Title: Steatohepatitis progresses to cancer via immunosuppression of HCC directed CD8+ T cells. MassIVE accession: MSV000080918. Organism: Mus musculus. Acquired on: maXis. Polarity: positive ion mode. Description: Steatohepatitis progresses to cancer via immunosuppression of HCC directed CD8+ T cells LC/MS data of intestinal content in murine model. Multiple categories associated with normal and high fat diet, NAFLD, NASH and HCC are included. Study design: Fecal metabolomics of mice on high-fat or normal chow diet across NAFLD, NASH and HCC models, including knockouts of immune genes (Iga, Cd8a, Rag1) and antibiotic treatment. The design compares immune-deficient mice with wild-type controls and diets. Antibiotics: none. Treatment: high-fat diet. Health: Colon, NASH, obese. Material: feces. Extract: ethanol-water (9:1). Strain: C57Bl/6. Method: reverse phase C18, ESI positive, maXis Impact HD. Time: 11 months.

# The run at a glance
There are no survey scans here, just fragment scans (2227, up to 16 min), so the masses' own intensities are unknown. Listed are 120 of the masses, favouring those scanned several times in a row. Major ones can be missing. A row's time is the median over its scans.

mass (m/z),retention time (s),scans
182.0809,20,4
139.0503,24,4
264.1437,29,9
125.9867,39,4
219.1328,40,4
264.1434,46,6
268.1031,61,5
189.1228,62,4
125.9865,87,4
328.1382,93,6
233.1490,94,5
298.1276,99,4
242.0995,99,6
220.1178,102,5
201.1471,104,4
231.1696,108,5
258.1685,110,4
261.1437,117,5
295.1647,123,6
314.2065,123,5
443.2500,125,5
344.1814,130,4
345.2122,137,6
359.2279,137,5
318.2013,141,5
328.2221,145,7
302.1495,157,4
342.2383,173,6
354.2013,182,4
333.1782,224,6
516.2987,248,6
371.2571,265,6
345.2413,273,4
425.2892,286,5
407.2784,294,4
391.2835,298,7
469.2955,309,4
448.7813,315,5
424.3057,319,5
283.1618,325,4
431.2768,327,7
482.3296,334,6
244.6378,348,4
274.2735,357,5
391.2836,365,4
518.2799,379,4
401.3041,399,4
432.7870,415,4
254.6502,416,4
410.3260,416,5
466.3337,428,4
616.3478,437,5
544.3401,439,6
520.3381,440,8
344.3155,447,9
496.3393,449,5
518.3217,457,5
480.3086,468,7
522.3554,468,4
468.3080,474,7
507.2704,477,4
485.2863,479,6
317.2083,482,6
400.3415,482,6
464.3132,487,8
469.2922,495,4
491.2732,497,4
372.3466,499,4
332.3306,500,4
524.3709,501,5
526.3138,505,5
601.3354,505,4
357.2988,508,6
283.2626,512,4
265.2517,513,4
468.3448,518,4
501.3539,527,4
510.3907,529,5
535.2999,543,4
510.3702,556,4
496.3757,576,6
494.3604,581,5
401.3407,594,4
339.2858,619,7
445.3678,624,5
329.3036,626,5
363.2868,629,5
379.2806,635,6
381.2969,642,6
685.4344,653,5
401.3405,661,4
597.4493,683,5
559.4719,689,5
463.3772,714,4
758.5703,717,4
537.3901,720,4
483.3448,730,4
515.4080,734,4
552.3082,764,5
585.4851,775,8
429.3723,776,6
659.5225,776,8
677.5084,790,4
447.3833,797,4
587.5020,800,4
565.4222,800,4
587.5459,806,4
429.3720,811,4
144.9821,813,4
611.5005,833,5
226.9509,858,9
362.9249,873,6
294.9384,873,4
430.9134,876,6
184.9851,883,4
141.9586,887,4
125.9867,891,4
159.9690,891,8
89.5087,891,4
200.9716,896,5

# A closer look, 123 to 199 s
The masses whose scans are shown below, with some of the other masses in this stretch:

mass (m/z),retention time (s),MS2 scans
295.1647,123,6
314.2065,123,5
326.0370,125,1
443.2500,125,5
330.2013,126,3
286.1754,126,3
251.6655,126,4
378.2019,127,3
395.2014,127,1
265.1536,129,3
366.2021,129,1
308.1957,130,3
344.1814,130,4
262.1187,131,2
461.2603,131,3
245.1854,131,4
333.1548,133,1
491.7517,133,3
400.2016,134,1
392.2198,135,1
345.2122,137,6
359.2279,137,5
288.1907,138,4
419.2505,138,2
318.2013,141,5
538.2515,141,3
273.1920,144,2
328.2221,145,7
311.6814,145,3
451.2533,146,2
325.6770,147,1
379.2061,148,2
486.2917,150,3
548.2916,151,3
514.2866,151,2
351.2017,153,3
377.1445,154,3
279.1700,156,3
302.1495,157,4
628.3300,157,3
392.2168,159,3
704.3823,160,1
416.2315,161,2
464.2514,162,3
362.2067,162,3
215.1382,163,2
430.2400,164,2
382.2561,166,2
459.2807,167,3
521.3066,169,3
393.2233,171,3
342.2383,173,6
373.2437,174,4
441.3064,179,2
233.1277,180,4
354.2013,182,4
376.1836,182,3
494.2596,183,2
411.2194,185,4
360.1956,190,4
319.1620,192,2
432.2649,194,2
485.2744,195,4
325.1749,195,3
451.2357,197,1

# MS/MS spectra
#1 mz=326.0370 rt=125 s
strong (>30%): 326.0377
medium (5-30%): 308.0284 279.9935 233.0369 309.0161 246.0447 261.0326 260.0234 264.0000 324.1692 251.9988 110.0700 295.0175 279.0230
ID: Best ion formula, uncertain: C11H12N5O3S2+.

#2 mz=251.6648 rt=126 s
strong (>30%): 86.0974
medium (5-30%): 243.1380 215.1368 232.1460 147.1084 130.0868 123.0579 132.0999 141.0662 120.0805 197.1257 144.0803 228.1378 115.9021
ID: Formula: undetermined. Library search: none.

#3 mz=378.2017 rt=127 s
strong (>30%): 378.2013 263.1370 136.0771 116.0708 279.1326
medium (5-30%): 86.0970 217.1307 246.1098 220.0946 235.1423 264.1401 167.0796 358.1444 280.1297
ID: Best ion formula, uncertain: C19H28N3O5+.

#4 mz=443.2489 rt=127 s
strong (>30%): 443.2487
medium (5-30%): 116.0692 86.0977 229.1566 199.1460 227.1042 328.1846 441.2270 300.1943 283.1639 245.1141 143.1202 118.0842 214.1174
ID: Best ion formula, uncertain: C20H35N4O7+. A better scan would help confirm this.

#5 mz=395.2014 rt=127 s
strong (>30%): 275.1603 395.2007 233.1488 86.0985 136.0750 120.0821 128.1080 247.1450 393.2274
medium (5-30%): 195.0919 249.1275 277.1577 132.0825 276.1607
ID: Losses from the precursor: C6H10O5 to 233.1488. Formula: undetermined. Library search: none.

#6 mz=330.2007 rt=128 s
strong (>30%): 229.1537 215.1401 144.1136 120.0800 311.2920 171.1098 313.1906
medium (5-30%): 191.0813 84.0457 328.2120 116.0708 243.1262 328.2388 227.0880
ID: By mass alone: 144.1136 C6H14N3O+, 116.0708 C5H10NO2+. Formula: undetermined. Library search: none.

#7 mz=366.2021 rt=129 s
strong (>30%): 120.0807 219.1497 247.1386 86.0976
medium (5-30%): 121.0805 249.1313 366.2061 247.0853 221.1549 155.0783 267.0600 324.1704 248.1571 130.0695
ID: Best ion formula, uncertain: C18H28N3O5+. A better scan would help confirm this.

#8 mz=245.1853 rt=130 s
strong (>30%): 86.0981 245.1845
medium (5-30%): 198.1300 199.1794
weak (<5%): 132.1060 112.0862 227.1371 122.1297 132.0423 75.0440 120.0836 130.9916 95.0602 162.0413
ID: Composition C12H25N2O3+; not identified further. A better scan would help confirm this. Much of the strong signal is not assigned to this ion.

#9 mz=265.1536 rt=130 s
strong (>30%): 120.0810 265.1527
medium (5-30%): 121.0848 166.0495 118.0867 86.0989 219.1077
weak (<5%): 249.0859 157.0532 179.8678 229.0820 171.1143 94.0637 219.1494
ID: Ion C14H21N2O3+, likely [M+H]+ of C14H20N2O3; structure open. Class: Carboxylic acids and derivatives.
Possible structures for C14H20N2O3 [M+H]+ (probability):
Phenylalanylvaline, CC(C)C(NC(=O)C(N)Cc1ccccc1)C(=O)O, p=0.21
not listed, p=0.79
Peaks:
265.1527 precursor
219.1494 C13H19N2O+
166.0495 C8H8NO3+
120.0810 C8H10N+
118.0867 C5H12NO2+

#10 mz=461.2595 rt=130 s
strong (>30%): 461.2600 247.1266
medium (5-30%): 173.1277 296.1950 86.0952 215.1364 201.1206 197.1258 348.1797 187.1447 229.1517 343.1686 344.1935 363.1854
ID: Best ion formula, uncertain: C20H37N4O8+. The call may need more than this one scan.

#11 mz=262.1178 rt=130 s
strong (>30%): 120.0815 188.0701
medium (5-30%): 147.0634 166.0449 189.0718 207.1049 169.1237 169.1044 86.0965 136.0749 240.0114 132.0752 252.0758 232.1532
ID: Ion C13H16N3O3+, likely [M+H]+ of C13H15N3O3; structure open.
Peaks:
188.0701 C11H10NO2+
136.0749 C8H10NO+
120.0815 C8H10N+
86.0965 C5H12N+

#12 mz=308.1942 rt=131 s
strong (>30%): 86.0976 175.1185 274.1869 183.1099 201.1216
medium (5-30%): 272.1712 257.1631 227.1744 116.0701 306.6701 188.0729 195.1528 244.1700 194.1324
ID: Best ion formula, uncertain: C16H26N3O3+. Much of the strong signal is not assigned to this ion.

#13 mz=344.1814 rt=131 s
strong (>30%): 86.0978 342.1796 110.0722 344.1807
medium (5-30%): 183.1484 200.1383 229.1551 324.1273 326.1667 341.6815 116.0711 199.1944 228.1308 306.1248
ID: Best ion formula, uncertain: C15H26N3O6+. A better scan would help confirm this.

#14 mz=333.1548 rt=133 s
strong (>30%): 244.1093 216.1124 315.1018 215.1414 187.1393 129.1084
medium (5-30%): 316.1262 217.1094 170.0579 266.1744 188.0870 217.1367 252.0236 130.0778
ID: Best ion formula, uncertain: C16H21N4O4+.

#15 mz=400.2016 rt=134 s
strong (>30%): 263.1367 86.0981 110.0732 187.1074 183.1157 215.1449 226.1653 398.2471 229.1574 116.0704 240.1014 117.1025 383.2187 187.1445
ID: By mass alone: 117.1025 C5H13N2O+, 116.0704 C5H10NO2+. Formula: undetermined. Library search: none.

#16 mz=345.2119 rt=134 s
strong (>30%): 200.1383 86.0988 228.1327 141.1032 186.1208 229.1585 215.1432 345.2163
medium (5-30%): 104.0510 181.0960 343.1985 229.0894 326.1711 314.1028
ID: Composition C15H29N4O5+; not identified further. A better scan would help confirm this.

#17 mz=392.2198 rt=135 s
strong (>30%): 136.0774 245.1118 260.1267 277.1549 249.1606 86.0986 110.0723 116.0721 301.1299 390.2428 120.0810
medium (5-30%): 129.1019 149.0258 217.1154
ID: By mass alone: 129.1019 C6H13N2O+, 120.0810 C8H10N+. Formula: undetermined. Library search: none.

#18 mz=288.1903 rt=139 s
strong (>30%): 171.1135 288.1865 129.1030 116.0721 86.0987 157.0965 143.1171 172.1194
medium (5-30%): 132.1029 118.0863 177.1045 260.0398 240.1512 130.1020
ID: By mass alone: 118.0863 C5H12NO2+. Formula: undetermined. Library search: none.

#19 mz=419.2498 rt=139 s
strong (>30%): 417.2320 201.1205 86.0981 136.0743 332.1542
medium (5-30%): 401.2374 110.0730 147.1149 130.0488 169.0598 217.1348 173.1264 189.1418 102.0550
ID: By mass alone: 102.0550 C4H8NO2+. Formula: undetermined. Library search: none.

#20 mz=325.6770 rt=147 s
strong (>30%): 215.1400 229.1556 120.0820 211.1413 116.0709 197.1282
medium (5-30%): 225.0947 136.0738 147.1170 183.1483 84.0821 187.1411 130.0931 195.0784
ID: By mass alone: 116.0709 C5H10NO2+. Formula: undetermined. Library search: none.

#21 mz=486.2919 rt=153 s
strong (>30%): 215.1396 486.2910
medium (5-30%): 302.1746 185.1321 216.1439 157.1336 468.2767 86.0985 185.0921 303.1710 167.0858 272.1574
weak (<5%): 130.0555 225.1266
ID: Ion C22H40N5O7+, likely [M+H]+ of C22H39N5O7; structure open. Class: Polypeptides.
Possible structures for C22H39N5O7 [M+H]+ (probability):
CC(C)CC(N)C(=O)NC(C)C(=O)NC(CO)C(=O)N1CCCC1C(=O)NC(C(=O)O)C(C)C (in silico), p=0.09
CC(C)CC(NC(=O)C(C)N)C(=O)NC(CO)C(=O)N1CCCC1C(=O)NC(C(=O)O)C(C)C (in silico), p=0.03
not listed, p=0.88
Peaks:
486.2910 precursor
272.1574 C7H22N5O6+
225.1266 C16H17O+
215.1396 C10H19N2O3+
185.1321 C14H17+
185.0921 C8H13N2O3+
167.0858 C13H11+
157.1336 C8H17N2O+

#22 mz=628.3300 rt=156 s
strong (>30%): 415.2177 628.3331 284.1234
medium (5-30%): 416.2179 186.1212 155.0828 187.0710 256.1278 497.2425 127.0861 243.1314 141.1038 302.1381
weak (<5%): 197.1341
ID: Ion C27H46N7O10+, likely [M+H]+ of C27H45N7O10; structure open.
Possible structures for C27H45N7O10 [M+H]+ (probability):
CCC(C)C(NC(=O)C(CCC(=O)O)NC(=O)CNC(=O)C1CCCN1C(=O)C(NC(=O)C(N)CC(N)=O)C(C)C)C(=O)O (in silico), p=0.08
CC(C)CC(NC(=O)C(CCC(=O)O)NC(=O)CNC(=O)C1CCCN1C(=O)C(NC(=O)C(N)CC(N)=O)C(C)C)C(=O)O (in silico), p=0.03
not listed, p=0.89
Peaks:
628.3331 precursor
416.2179 C22H30N3O5+
302.1381 C17H20NO4+
284.1234 C12H18N3O5+
187.0710 C7H11N2O4+
127.0861 C6H11N2O+

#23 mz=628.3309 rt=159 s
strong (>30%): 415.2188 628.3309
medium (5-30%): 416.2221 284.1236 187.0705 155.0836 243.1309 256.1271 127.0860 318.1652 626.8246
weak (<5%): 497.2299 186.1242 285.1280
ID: Ion C27H46N7O10+, likely [M+H]+ of C27H45N7O10; structure open.
Possible structures for C27H45N7O10 [M+H]+ (probability):
CCC(C)C(NC(=O)C(CCC(=O)O)NC(=O)CNC(=O)C1CCCN1C(=O)C(NC(=O)C(N)CC(N)=O)C(C)C)C(=O)O (in silico), p=0.08
CC(C)CC(NC(=O)C(CCC(=O)O)NC(=O)CNC(=O)C1CCCN1C(=O)C(NC(=O)C(N)CC(N)=O)C(C)C)C(=O)O (in silico), p=0.03
not listed, p=0.89
Peaks:
628.3309 precursor
415.2188 C18H31N4O7+
318.1652 C13H24N3O6+
284.1236 C12H18N3O5+
243.1309 C6H19N4O6+
187.0705 C7H11N2O4+
186.1242 C8H16N3O2+
127.0860 C6H11N2O+

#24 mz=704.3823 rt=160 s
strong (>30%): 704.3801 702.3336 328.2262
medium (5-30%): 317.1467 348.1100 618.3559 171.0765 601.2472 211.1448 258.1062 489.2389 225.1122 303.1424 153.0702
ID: By mass alone: 171.0765 C7H11N2O3+, 153.0702 C12H9+. Formula: undetermined. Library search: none.

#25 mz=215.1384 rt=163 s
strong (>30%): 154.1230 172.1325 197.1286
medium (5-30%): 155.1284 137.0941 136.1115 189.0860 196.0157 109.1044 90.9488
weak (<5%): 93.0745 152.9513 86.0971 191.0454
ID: Ion C10H19N2O3+, likely [M+H]+ of C10H18N2O3; structure open.
Possible structures for C10H18N2O3 [M+H]+ (probability):
Dethiobiotin, CC1NC(=O)NC1CCCCCC(=O)O, p=0.38
2-[1-[(carbamoylamino)methyl]cyclohexyl]acetic acid, NC(=O)NCC1(CC(=O)O)CCCCC1, p=0.16
not listed, p=0.46
Peaks:
197.1286 C10H17N2O2+
172.1325 C9H18NO2+
154.1230 C9H16NO+
136.1115 C9H14N+
86.0971 C5H12N+

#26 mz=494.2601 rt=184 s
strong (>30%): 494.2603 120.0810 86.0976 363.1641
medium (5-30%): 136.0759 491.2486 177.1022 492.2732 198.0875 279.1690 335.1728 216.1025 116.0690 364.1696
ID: Composition C23H36N5O7+; not identified further.
Peaks:
494.2603 precursor
335.1728 C18H25NO5+•
279.1690 C13H21N5O2+•
216.1025 C13H14NO2+
198.0875 C8H12N3O3+
177.1022 C10H13N2O+
136.0759 C8H10NO+
120.0810 C8H10N+

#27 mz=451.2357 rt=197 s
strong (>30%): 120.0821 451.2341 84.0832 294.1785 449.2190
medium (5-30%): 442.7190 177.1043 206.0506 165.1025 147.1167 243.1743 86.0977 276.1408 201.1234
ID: By mass alone: 165.1025 C9H13N2O+, 147.1167 C11H15+. Formula: undetermined. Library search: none.

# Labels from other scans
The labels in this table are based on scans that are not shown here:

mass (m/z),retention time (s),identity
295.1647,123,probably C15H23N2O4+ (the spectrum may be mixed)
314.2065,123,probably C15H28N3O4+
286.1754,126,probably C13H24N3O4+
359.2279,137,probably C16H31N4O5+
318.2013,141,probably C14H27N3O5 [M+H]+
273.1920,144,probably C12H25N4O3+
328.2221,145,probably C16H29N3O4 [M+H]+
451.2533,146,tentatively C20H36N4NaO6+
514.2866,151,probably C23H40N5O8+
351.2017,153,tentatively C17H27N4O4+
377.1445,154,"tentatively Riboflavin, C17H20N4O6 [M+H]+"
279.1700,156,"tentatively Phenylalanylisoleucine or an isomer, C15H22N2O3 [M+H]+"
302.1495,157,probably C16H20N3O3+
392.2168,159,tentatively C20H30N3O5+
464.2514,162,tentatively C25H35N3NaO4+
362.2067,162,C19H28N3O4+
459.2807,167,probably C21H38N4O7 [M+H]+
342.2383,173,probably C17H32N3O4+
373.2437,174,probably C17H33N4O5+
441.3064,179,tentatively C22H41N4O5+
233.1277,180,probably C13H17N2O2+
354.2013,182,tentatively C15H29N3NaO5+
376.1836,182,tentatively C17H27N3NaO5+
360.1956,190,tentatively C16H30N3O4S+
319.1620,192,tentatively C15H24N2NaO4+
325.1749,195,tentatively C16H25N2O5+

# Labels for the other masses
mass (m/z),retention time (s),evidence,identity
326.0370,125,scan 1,tentatively C11H12N5O3S2+
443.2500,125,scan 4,tentatively C20H35N4O7+
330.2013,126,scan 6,unknown
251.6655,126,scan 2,unknown
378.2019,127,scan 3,tentatively C19H28N3O5+
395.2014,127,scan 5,unknown
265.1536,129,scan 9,probably C14H20N2O3 [M+H]+
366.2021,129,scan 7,tentatively C18H28N3O5+
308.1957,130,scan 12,tentatively C16H26N3O3+ (the spectrum may be mixed)
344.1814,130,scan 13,tentatively C15H26N3O6+
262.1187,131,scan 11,probably C13H15N3O3 [M+H]+
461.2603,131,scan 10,tentatively C20H37N4O8+
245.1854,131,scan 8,probably C12H25N2O3+ (the spectrum may be mixed)
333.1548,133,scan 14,tentatively C16H21N4O4+
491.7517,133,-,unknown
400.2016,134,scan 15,unknown
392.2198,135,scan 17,unknown
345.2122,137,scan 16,probably C15H29N4O5+
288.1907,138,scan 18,unknown
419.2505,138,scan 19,unknown
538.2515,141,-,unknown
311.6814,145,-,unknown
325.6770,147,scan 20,unknown
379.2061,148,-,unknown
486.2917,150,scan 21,probably C22H39N5O7 [M+H]+
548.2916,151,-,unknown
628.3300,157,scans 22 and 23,probably C27H45N7O10 [M+H]+
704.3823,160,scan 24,unknown
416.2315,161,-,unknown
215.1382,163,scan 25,probably C10H18N2O3 [M+H]+
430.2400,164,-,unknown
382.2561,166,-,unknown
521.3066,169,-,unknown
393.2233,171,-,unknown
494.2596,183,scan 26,C23H36N5O7+
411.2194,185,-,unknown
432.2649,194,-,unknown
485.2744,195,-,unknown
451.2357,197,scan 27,unknown